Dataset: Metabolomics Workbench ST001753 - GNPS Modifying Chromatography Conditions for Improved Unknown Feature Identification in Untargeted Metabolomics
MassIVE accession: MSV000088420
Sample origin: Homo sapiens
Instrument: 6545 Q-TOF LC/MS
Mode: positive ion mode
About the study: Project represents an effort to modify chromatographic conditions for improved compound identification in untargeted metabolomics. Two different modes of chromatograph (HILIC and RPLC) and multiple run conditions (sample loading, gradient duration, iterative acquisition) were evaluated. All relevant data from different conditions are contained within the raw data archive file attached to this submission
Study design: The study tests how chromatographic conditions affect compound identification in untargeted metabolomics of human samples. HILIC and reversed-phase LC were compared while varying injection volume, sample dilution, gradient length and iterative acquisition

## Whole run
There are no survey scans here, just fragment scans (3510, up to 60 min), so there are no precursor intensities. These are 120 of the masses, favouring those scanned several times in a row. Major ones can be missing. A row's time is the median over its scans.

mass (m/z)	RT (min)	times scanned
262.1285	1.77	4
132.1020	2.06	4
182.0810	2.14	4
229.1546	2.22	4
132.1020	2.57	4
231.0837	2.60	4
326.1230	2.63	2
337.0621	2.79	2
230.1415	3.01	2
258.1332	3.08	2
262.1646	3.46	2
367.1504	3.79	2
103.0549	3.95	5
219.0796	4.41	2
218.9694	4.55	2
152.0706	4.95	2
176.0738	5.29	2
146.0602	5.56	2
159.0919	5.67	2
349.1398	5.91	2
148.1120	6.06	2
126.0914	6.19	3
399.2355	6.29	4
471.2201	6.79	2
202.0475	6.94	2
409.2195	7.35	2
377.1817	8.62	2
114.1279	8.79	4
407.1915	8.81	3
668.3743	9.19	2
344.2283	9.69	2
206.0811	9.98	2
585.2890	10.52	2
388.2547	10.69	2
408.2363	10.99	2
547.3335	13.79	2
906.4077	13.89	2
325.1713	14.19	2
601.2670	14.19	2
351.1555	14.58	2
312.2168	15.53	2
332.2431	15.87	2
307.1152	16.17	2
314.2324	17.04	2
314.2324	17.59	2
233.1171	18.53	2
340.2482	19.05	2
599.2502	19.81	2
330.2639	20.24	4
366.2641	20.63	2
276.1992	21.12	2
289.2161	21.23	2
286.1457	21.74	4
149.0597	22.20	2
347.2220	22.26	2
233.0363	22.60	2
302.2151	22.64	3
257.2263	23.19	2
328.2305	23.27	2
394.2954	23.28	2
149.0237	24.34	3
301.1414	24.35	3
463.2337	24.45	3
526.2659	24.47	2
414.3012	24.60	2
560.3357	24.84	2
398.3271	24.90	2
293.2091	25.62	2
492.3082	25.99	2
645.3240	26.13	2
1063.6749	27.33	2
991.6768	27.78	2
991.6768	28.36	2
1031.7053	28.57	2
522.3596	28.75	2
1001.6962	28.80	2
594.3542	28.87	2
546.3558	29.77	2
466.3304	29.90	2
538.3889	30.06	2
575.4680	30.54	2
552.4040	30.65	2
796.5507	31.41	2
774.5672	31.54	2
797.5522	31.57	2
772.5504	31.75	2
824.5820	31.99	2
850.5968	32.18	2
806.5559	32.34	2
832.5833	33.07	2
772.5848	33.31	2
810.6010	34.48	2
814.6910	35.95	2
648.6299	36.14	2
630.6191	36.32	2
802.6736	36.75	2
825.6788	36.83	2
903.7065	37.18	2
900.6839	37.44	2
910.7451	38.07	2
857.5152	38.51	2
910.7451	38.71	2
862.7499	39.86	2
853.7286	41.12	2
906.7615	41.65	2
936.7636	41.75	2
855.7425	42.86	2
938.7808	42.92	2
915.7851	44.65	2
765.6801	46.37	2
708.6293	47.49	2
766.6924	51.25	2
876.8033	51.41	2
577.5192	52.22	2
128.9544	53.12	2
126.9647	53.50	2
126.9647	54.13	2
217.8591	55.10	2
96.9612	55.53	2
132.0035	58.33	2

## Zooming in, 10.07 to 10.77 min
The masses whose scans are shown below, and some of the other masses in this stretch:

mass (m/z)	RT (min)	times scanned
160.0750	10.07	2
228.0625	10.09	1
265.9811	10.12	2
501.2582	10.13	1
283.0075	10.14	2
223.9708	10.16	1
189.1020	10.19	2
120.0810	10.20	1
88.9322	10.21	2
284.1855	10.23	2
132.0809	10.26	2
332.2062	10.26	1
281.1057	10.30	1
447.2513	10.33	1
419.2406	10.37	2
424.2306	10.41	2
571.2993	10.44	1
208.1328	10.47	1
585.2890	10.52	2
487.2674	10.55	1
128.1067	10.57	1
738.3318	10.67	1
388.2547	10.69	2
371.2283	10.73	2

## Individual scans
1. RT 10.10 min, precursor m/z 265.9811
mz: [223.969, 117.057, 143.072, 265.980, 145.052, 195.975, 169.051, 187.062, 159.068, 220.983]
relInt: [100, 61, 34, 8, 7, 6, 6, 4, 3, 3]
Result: Best ion formula, uncertain: C11H9BrNO2+. Estimated probability 0.79.
Assigned peaks:
- m/z 265.980 precursor
- m/z 223.969 C9H7BrNO+ loss of C2H2O
- m/z 195.975 C8H7BrN+ loss of C3H2O2
- m/z 143.072 C10H9N+•
- m/z 117.057 C8H7N+•

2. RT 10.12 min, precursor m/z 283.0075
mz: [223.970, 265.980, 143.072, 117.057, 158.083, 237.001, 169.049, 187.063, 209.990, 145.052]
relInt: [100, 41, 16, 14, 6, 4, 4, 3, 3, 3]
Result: Tentatively 5-Bromo-tryptophan, NC(Cc1c[nH]c2ccc(Br)cc12)C(=O)O or a related isomer (C11H11BrN2O2, [M+H]+). Estimated probability 0.51. Likely class: Indoles and derivatives.
Assigned peaks:
- m/z 265.980 C11H9BrNO2+ loss of NH3
- m/z 237.001 C10H10BrN2+ loss of CH2O2
- m/z 223.970 C9H7BrNO+ loss of C2H5NO
- m/z 143.072 C10H9N+•
- m/z 117.057 C8H7N+•
Candidates for C11H11BrN2O2 [M+H]+, with the chance of each:
- 5-Bromo-tryptophan, NC(Cc1c[nH]c2ccc(Br)cc12)C(=O)O (22%)
- 2-amino-3-(6-bromo-1H-indol-3-yl)propanoic acid, NC(Cc1c[nH]c2cc(Br)ccc12)C(=O)O (18%)
- not listed (60%)

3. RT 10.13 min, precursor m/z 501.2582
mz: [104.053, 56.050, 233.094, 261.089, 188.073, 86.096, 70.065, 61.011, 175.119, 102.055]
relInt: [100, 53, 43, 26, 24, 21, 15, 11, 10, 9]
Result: By mass alone: 102.055 C4H8NO2+, 86.096 C5H12N+, 70.065 C4H8N+, 56.050 C3H6N+. Possible markers: 86.096 (leucine or isoleucine immonium), 70.065 (proline immonium). No confident formula. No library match.

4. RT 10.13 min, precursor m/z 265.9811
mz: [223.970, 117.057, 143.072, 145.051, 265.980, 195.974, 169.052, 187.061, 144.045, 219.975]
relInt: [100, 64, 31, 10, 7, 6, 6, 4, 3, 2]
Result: Comes out with scan 2, and the two masses fit one molecule, C11H11BrN2O2, as [M+H]+ there and [M+H-NH3]+ here. The ion is then C11H9BrNO2+.
Assigned peaks:
- m/z 265.980 precursor
- m/z 223.970 C9H7BrNO+ loss of C2H2O
- m/z 195.974 C8H7BrN+ loss of C3H2O2
- m/z 143.072 C10H9N+•
- m/z 117.057 C8H7N+•

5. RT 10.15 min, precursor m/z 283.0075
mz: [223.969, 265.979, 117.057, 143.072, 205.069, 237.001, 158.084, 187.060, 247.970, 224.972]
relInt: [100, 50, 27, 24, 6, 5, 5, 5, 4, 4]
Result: Tentatively 5-Bromo-tryptophan, NC(Cc1c[nH]c2ccc(Br)cc12)C(=O)O or a related isomer (C11H11BrN2O2, [M+H]+). Estimated probability 0.51. Likely class: Indoles and derivatives.
Assigned peaks:
- m/z 265.979 C11H9BrNO2+ loss of NH3
- m/z 237.001 C10H10BrN2+ loss of CH2O2
- m/z 223.969 C9H7BrNO+ loss of C2H5NO
- m/z 143.072 C10H9N+•
- m/z 117.057 C8H7N+•
Candidates for C11H11BrN2O2 [M+H]+, with the chance of each:
- 5-Bromo-tryptophan, NC(Cc1c[nH]c2ccc(Br)cc12)C(=O)O (22%)
- 2-amino-3-(6-bromo-1H-indol-3-yl)propanoic acid, NC(Cc1c[nH]c2cc(Br)ccc12)C(=O)O (18%)
- not listed (60%)

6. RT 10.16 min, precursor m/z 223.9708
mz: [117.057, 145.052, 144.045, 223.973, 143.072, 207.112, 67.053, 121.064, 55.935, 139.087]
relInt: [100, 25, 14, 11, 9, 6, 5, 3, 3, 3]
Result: C9H7BrNO+; most likely C9H6BrNO as [M+H]+. No structure assigned. This spectrum alone may not be enough to confirm it. Estimated probability 0.70.
Assigned peaks:
- m/z 145.052 C9H7NO+•
- m/z 144.045 C9H6NO+ loss of HBr
- m/z 117.057 C8H7N+•

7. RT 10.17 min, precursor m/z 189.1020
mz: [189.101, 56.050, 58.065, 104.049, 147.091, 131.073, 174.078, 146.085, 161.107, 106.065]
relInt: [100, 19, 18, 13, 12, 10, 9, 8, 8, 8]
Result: Tentative: Antipyrine (C11H12N2O, [M+H]+), Cc1cc(=O)n(-c2ccccc2)n1C, or a close isomer. Compound class: Organoheterocyclic compounds / Azoles.
Assigned peaks:
- m/z 189.101 precursor
- m/z 174.078 C10H10N2O+•
- m/z 161.107 C10H13N2+ loss of CO
- m/z 147.091 C9H11N2+ loss of C2H2O
- m/z 131.073 C9H9N+•
- m/z 106.065 C7H8N+ loss of C4H5NO
- m/z 104.049 C7H6N+ loss of C4H7NO
- m/z 58.065 C3H8N+
- m/z 56.050 C3H6N+

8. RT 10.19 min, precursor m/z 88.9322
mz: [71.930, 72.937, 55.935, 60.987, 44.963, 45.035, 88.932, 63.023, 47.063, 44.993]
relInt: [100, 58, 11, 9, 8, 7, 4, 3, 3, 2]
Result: Likely inorganic or metal-containing ion. Estimated probability 0.80.

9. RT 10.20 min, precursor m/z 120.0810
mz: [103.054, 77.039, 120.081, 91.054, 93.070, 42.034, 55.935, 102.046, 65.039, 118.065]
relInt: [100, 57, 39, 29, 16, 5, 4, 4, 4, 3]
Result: Composition C8H10N+; not identified further. Estimated probability 1.00.
Assigned peaks:
- m/z 120.081 precursor
- m/z 103.054 C8H7+ loss of NH3
- m/z 93.070 C7H9+ loss of HCN
- m/z 91.054 C7H7+ loss of CH3N
- m/z 77.039 C6H5+ loss of C2H5N
- m/z 65.039 C5H5+ loss of C3H5N
- m/z 42.034 C2H4N+ loss of C6H6

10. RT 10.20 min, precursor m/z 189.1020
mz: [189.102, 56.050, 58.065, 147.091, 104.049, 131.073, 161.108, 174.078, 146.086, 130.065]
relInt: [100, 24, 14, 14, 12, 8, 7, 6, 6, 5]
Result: Formula C11H12N2O, ion [M+H]+. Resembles Antipyrine (Cc1cc(=O)n(-c2ccccc2)n1C) but not peak for peak; possibly an isomer. Class: Organoheterocyclic compounds / Azoles.
Assigned peaks:
- m/z 189.102 precursor
- m/z 174.078 C10H10N2O+•
- m/z 161.108 C10H13N2+ loss of CO
- m/z 147.091 C9H11N2+ loss of C2H2O
- m/z 131.073 C9H9N+•
- m/z 130.065 C9H8N+ loss of C2H5NO
- m/z 104.049 C7H6N+ loss of C4H7NO
- m/z 58.065 C3H8N+
- m/z 56.050 C3H6N+

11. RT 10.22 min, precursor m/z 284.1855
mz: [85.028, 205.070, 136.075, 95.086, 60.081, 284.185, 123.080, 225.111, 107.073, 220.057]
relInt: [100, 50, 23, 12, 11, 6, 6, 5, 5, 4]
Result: Level 3: CAR 8:2 | C15H25NO4 | [M+H]+. The chain is known only by its carbons and double bonds.
Assigned peaks:
- m/z 284.185 precursor
- m/z 225.111 C12H17O4+ loss of C3H9N
- m/z 136.075 C8H10NO+
- m/z 123.080 C8H11O+
- m/z 95.086 C7H11+
- m/z 85.028 C4H5O2+
- m/z 60.081 C3H10N+

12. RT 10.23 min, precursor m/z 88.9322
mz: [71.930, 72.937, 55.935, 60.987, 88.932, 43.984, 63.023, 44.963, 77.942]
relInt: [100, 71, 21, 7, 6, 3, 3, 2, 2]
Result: Likely inorganic or metal-containing ion. Estimated probability 0.80.

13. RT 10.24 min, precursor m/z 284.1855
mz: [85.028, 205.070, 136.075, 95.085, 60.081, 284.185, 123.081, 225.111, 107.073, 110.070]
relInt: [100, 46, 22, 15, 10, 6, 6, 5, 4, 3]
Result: Fragments are those of a acylcarnitine. Mass fits CAR 8:2, C15H25NO4, as [M+H]+.
Assigned peaks:
- m/z 284.185 precursor
- m/z 225.111 C12H17O4+ loss of C3H9N
- m/z 136.075 C8H10NO+
- m/z 123.081 C8H11O+
- m/z 95.085 C7H11+
- m/z 85.028 C4H5O2+
- m/z 60.081 C3H10N+

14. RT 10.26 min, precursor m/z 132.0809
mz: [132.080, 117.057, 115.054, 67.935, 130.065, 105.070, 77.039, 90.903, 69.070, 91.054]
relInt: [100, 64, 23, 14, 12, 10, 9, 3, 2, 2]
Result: Composition C9H10N+; not identified further. Estimated probability 1.00.
Assigned peaks:
- m/z 132.080 precursor
- m/z 117.057 C8H7N+•
- m/z 115.054 C9H7+ loss of NH3
- m/z 105.070 C8H9+ loss of HCN
- m/z 77.039 C6H5+ loss of C3H5N

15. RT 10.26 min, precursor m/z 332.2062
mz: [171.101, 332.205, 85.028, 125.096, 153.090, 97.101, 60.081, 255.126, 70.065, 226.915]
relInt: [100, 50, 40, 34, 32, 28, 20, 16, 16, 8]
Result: Probably CAR 9:1;O2, C16H29NO6, as [M+H]+. Estimated probability 0.86.
Assigned peaks:
- m/z 332.205 precursor
- m/z 171.101 C9H15O3+
- m/z 125.096 C8H13O+
- m/z 97.101 C7H13+
- m/z 85.028 C4H5O2+
- m/z 70.065 C4H8N+
- m/z 60.081 C3H10N+

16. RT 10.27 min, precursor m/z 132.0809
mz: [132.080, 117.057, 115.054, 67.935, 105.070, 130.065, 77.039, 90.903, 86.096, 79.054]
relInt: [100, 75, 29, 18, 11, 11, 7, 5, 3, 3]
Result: Composition C9H10N+; not identified further. Estimated probability 1.00.
Assigned peaks:
- m/z 132.080 precursor
- m/z 117.057 C8H7N+•
- m/z 115.054 C9H7+ loss of NH3
- m/z 105.070 C8H9+ loss of HCN
- m/z 77.039 C6H5+ loss of C3H5N

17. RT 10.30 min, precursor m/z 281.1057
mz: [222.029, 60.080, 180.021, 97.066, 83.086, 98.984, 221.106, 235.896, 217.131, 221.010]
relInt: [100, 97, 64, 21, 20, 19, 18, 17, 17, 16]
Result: By mass alone: 97.066 C6H9O+, 83.086 C6H11+, 60.080 C3H10N+. No confident formula. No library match.

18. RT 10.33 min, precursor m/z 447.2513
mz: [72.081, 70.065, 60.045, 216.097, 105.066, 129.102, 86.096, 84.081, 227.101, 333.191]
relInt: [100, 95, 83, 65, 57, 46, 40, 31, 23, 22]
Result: By mass alone: 86.096 C5H12N+, 84.081 C5H10N+, 72.081 C4H10N+, 70.065 C4H8N+, 60.045 C2H6NO+. Possible markers: 86.096 (leucine or isoleucine immonium), 84.081 (lysine or pipecolate immonium), 70.065 (proline immonium). No confident formula. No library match.

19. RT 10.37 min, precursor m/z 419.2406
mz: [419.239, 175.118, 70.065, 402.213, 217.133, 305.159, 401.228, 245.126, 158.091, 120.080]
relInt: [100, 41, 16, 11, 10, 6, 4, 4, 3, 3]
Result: Tentatively prolylphenylalanylarginine, NC(N)=NCCCC(NC(=O)C(Cc1ccccc1)NC(=O)C1CCCN1)C(=O)O or a related isomer (C20H30N6O4, [M+H]+). Estimated probability 0.52. Likely class: Polypeptides.
Assigned peaks:
- m/z 419.239 precursor
- m/z 402.213 C20H28N5O4+ loss of NH3
- m/z 401.228 C20H29N6O3+ loss of H2O
- m/z 305.159 C15H21N4O3+
- m/z 217.133 C13H17N2O+
- m/z 175.118 C6H15N4O2+
- m/z 158.091 C6H12N3O2+
- m/z 120.080 C8H10N+
- m/z 70.065 C4H8N+
Candidates for C20H30N6O4 [M+H]+, with the chance of each:
- prolylphenylalanylarginine, NC(N)=NCCCC(NC(=O)C(Cc1ccccc1)NC(=O)C1CCCN1)C(=O)O (44%)
- not listed (56%)

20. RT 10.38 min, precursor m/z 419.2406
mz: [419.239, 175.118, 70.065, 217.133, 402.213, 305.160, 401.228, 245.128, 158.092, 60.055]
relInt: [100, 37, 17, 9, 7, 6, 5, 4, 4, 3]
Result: Tentatively prolylphenylalanylarginine, NC(N)=NCCCC(NC(=O)C(Cc1ccccc1)NC(=O)C1CCCN1)C(=O)O or a related isomer (C20H30N6O4, [M+H]+). Estimated probability 0.52. Likely class: Polypeptides.
Assigned peaks:
- m/z 419.239 precursor
- m/z 402.213 C20H28N5O4+ loss of NH3
- m/z 401.228 C20H29N6O3+ loss of H2O
- m/z 305.160 C15H21N4O3+
- m/z 245.128 C14H17N2O2+
- m/z 217.133 C13H17N2O+
- m/z 175.118 C6H15N4O2+
- m/z 158.092 C6H12N3O2+
- m/z 70.065 C4H8N+
Candidates for C20H30N6O4 [M+H]+, with the chance of each:
- prolylphenylalanylarginine, NC(N)=NCCCC(NC(=O)C(Cc1ccccc1)NC(=O)C1CCCN1)C(=O)O (44%)
- not listed (56%)

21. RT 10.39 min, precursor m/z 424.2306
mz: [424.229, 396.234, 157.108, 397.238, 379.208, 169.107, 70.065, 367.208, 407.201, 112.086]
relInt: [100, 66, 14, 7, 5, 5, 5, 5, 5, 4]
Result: C18H30N7O5+; most likely C18H29N7O5 as [M+H]+. No structure assigned. Estimated probability 0.97. Likely class: Carboxylic acids and derivatives.
Assigned peaks:
- m/z 424.229 precursor
- m/z 407.201 C18H27N6O5+ loss of NH3
- m/z 396.234 C17H30N7O4+ loss of CO
- m/z 379.208 C17H27N6O4+ loss of CH3NO
- m/z 367.208 C16H27N6O4+ loss of C2H3NO
- m/z 157.108 C6H13N4O+
- m/z 112.086 C5H10N3+
- m/z 70.065 C4H8N+
Candidates for C18H29N7O5 [M+H]+, with the chance of each:
- N=C(N)NCCCC1NC(=O)C2CCCN2C(=O)C2CC(O)CN2C(=O)CNC1=O (in silico) (18%)
- N=C(N)NCCCC1NC(=O)C2CC(O)CN2C(=O)CNC(=O)C2CCCN2C1=O (in silico) (4%)
- not listed (78%)

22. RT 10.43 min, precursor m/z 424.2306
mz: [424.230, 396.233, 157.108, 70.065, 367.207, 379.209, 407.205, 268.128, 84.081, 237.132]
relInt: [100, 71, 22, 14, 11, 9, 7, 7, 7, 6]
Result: C18H30N7O5+; most likely C18H29N7O5 as [M+H]+. No structure assigned. Estimated probability 0.92. Likely class: Carboxylic acids and derivatives. This scan alone may not settle the call.
Assigned peaks:
- m/z 424.230 precursor
- m/z 407.205 C18H27N6O5+ loss of NH3
- m/z 396.233 C17H30N7O4+ loss of CO
- m/z 379.209 C17H27N6O4+ loss of CH3NO
- m/z 367.207 C16H27N6O4+ loss of C2H3NO
- m/z 268.128 C12H18N3O4+
- m/z 157.108 C6H13N4O+
- m/z 84.081 C5H10N+
- m/z 70.065 C4H8N+
Candidates for C18H29N7O5 [M+H]+, with the chance of each:
- N=C(N)NCCCC1NC(=O)C2CCCN2C(=O)C2CC(O)CN2C(=O)CNC1=O (in silico) (16%)
- N=C(N)NCCCC1NC(=O)C2CC(O)CN2C(=O)CNC(=O)C2CCCN2C1=O (in silico) (3%)
- not listed (81%)

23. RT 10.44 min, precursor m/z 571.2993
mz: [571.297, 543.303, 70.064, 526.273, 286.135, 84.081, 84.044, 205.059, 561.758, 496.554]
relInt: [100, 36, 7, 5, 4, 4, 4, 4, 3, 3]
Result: Neutral losses: CO to 543.303. By mass alone: 84.081 C5H10N+, 84.044 C4H6NO+. Ranked ion formulas (unconfirmed): C29H44N2NaO8+ 0.21. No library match.

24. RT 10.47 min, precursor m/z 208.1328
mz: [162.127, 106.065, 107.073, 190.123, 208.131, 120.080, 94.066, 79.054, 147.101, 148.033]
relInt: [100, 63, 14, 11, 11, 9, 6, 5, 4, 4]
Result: Composition C12H18NO2+; not identified further. Estimated probability 1.00.
Assigned peaks:
- m/z 208.131 precursor
- m/z 190.123 C12H16NO+ loss of H2O
- m/z 162.127 C11H16N+ loss of CH2O2
- m/z 120.080 C8H10N+ loss of C4H8O2
- m/z 107.073 C7H9N+•
- m/z 106.065 C7H8N+
- m/z 79.054 C6H7+

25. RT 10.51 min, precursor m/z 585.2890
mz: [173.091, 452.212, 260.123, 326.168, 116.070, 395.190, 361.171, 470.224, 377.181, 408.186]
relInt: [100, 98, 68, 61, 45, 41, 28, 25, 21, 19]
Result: Best ion formula, uncertain: C25H41N6O10+. Estimated probability 0.58.
Assigned peaks:
- m/z 470.224 C20H32N5O8+
- m/z 452.212 C20H30N5O7+
- m/z 361.171 C14H25N4O7+
- m/z 260.123 C10H18N3O5+
- m/z 173.091 C7H13N2O3+
- m/z 116.070 C5H10NO2+

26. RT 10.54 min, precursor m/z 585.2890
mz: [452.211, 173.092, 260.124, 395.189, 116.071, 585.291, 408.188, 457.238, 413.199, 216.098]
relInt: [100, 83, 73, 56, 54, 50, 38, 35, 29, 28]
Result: By mass alone: 116.071 C5H10NO2+. No confident formula. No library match.

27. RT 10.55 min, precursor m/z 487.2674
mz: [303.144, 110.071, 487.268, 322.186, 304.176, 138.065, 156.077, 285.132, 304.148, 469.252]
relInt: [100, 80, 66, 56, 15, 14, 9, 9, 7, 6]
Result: C24H35N6O5+; most likely C24H34N6O5 as [M+H]+. No structure assigned. Estimated probability 0.99. Likely class: Polypeptides.
Assigned peaks:
- m/z 487.268 precursor
- m/z 469.252 C24H33N6O4+ loss of H2O
- m/z 322.186 C15H24N5O3+
- m/z 304.176 C15H22N5O2+
- m/z 303.144 C15H19N4O3+
- m/z 156.077 C6H10N3O2+
- m/z 138.065 C6H8N3O+
- m/z 110.071 C5H8N3+
Candidates for C24H34N6O5 [M+H]+, with the chance of each:
- CC(C)CC(NC(=O)C(C)N)C(=O)NC(Cc1cnc[nH]1)C(=O)NC(Cc1ccccc1)C(=O)O (in silico) (15%)
- CCC(C)C(NC(=O)C(C)N)C(=O)NC(Cc1cnc[nH]1)C(=O)NC(Cc1ccccc1)C(=O)O (in silico) (6%)
- not listed (79%)

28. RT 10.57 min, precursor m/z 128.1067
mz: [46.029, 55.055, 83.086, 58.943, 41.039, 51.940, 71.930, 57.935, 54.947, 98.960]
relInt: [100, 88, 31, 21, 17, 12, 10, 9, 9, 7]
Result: C7H14NO+; most likely C7H13NO as [M+H]+. No structure assigned. Estimated probability 0.96.
Assigned peaks:
- m/z 83.086 C6H11+ loss of CH3NO
- m/z 55.055 C4H7+ loss of C3H7NO
- m/z 46.029 CH4NO+ loss of C6H10
- m/z 41.039 C3H5+ loss of C4H9NO
Candidates for C7H13NO [M+H]+, with the chance of each:
- N-Cyclohexylformamide, O=CNC1CCCCC1 (42%)
- not listed (58%)

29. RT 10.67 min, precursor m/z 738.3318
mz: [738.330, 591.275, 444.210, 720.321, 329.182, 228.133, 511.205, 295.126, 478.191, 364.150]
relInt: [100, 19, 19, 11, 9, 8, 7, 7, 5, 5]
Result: C32H48N7O13+; most likely C32H47N7O13 as [M+H]+. No structure assigned. Estimated probability 0.84.
Assigned peaks:
- m/z 738.330 precursor
- m/z 720.321 C32H46N7O12+ loss of H2O
- m/z 329.182 C14H25N4O5+
- m/z 228.133 C10H18N3O3+
Candidates for C32H47N7O13 [M+H]+, with the chance of each:
- CCC(C)C(N)C(=O)NC(CC(N)=O)C(=O)NC(C(=O)NC(CC(=O)O)C(=O)NC(Cc1ccccc1)C(=O)NC(CCC(=O)O)C(=O)O)C(C)O (in silico) (8%)
- CC(C)CC(N)C(=O)NC(CC(N)=O)C(=O)NC(C(=O)NC(CC(=O)O)C(=O)NC(Cc1ccccc1)C(=O)NC(CCC(=O)O)C(=O)O)C(C)O (in silico) (4%)
- not listed (88%)

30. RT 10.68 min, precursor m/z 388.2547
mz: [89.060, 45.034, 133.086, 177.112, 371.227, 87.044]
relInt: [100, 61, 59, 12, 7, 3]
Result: [M+NH4]+ of C16H34O9: Octaethylene glycol, OCCOCCOCCOCCOCCOCCOCCOCCO, or an isomer much like it. Estimated probability 0.93. Likely class: Organooxygen compounds.
Assigned peaks:
- m/z 371.227 C16H35O9+ loss of NH3
- m/z 177.112 C8H17O4+
- m/z 133.086 C6H13O3+
- m/z 89.060 C4H9O2+
- m/z 45.034 C2H5O+
Candidates for C16H34O9 [M+NH4]+, with the chance of each:
- Octaethylene glycol, OCCOCCOCCOCCOCCOCCOCCOCCO (44%)
- not listed (56%)

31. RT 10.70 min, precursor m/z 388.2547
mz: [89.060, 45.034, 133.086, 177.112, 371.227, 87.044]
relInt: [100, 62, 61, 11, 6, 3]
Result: [M+NH4]+ of C16H34O9: Octaethylene glycol, OCCOCCOCCOCCOCCOCCOCCOCCO, or an isomer much like it. Estimated probability 0.93. Likely class: Organooxygen compounds.
Assigned peaks:
- m/z 371.227 C16H35O9+ loss of NH3
- m/z 177.112 C8H17O4+
- m/z 133.086 C6H13O3+
- m/z 89.060 C4H9O2+
- m/z 45.034 C2H5O+
Candidates for C16H34O9 [M+NH4]+, with the chance of each:
- Octaethylene glycol, OCCOCCOCCOCCOCCOCCOCCOCCO (44%)
- not listed (56%)

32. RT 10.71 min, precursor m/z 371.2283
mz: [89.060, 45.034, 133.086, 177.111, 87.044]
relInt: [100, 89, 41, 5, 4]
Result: Comes out with scan 30, and the two masses fit one molecule, C16H34O9, as [M+NH4]+ there and [M+H]+ here. [M+H]+ of C16H34O9, probably Octaethylene glycol, OCCOCCOCCOCCOCCOCCOCCOCCO. Estimated probability 0.86. Likely class: Organooxygen compounds.
Assigned peaks:
- m/z 177.111 C8H17O4+
- m/z 133.086 C6H13O3+
- m/z 89.060 C4H9O2+
- m/z 45.034 C2H5O+
Candidates for C16H34O9 [M+H]+, with the chance of each:
- Octaethylene glycol, OCCOCCOCCOCCOCCOCCOCCOCCO (86%)
- not listed (14%)

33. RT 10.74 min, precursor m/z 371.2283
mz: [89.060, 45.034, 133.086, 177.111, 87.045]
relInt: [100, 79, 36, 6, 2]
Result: Elutes with scan 30, and together they fit one molecule, C16H34O9, as [M+NH4]+ there and [M+H]+ here. [M+H]+ of C16H34O9, probably Octaethylene glycol, OCCOCCOCCOCCOCCOCCOCCOCCO. Estimated probability 0.86. Likely class: Organooxygen compounds.
Assigned peaks:
- m/z 177.111 C8H17O4+
- m/z 133.086 C6H13O3+
- m/z 89.060 C4H9O2+
- m/z 45.034 C2H5O+
Candidates for C16H34O9 [M+H]+, with the chance of each:
- Octaethylene glycol, OCCOCCOCCOCCOCCOCCOCCOCCO (86%)
- not listed (14%)

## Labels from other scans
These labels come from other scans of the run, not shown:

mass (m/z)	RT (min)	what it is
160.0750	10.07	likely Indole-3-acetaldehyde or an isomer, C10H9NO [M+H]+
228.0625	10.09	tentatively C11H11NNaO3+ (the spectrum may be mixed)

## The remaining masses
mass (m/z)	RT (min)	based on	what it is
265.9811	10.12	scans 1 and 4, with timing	probably [M+H-NH3]+ of the molecule that gives 283.0075 (tentatively 5-Bromo-tryptophan or an isomer)
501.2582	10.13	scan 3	no label
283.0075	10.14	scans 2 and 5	tentatively 5-Bromo-tryptophan or an isomer, C11H11BrN2O2 [M+H]+
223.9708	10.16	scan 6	probably C9H6BrNO [M+H]+
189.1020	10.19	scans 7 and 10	tentatively Antipyrine or an isomer, C11H12N2O [M+H]+
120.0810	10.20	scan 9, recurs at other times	C8H10N+ (perhaps background, or a peak's tail)
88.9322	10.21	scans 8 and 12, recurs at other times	probably an inorganic or metal-containing ion (perhaps background, or a peak's tail)
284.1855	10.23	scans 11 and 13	CAR 8:2, C15H25NO4 [M+H]+
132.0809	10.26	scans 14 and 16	C9H10N+
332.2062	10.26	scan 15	likely CAR 9:1;O2, C16H29NO6 [M+H]+
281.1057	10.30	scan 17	no label
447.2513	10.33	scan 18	no label
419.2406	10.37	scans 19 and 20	tentatively prolylphenylalanylarginine or an isomer, C20H30N6O4 [M+H]+
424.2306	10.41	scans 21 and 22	probably C18H29N7O5 [M+H]+
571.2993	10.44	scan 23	no label
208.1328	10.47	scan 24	C12H18NO2+
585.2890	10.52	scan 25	tentatively C25H41N6O10+
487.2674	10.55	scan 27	probably C24H34N6O5 [M+H]+
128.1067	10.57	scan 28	probably C7H13NO [M+H]+
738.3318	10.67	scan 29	probably C32H47N7O13 [M+H]+
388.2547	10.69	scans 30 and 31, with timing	probably [M+NH4]+ of the molecule that gives 371.2283 (likely Octaethylene glycol), usually a lab contaminant
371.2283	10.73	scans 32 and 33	likely Octaethylene glycol, C16H34O9 [M+H]+, usually a lab contaminant

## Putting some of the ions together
- At 10.14 min, 2 masses probably come from one molecule, tentatively 5-Bromo-tryptophan or an isomer (C11H11BrN2O2): 283.0075 [M+H]+ and 265.9811 [M+H-NH3]+.
- At 10.73 min, 2 masses probably come from one molecule, likely Octaethylene glycol (C16H34O9), usually a lab contaminant: 371.2283 [M+H]+ and 388.2547 [M+NH4]+.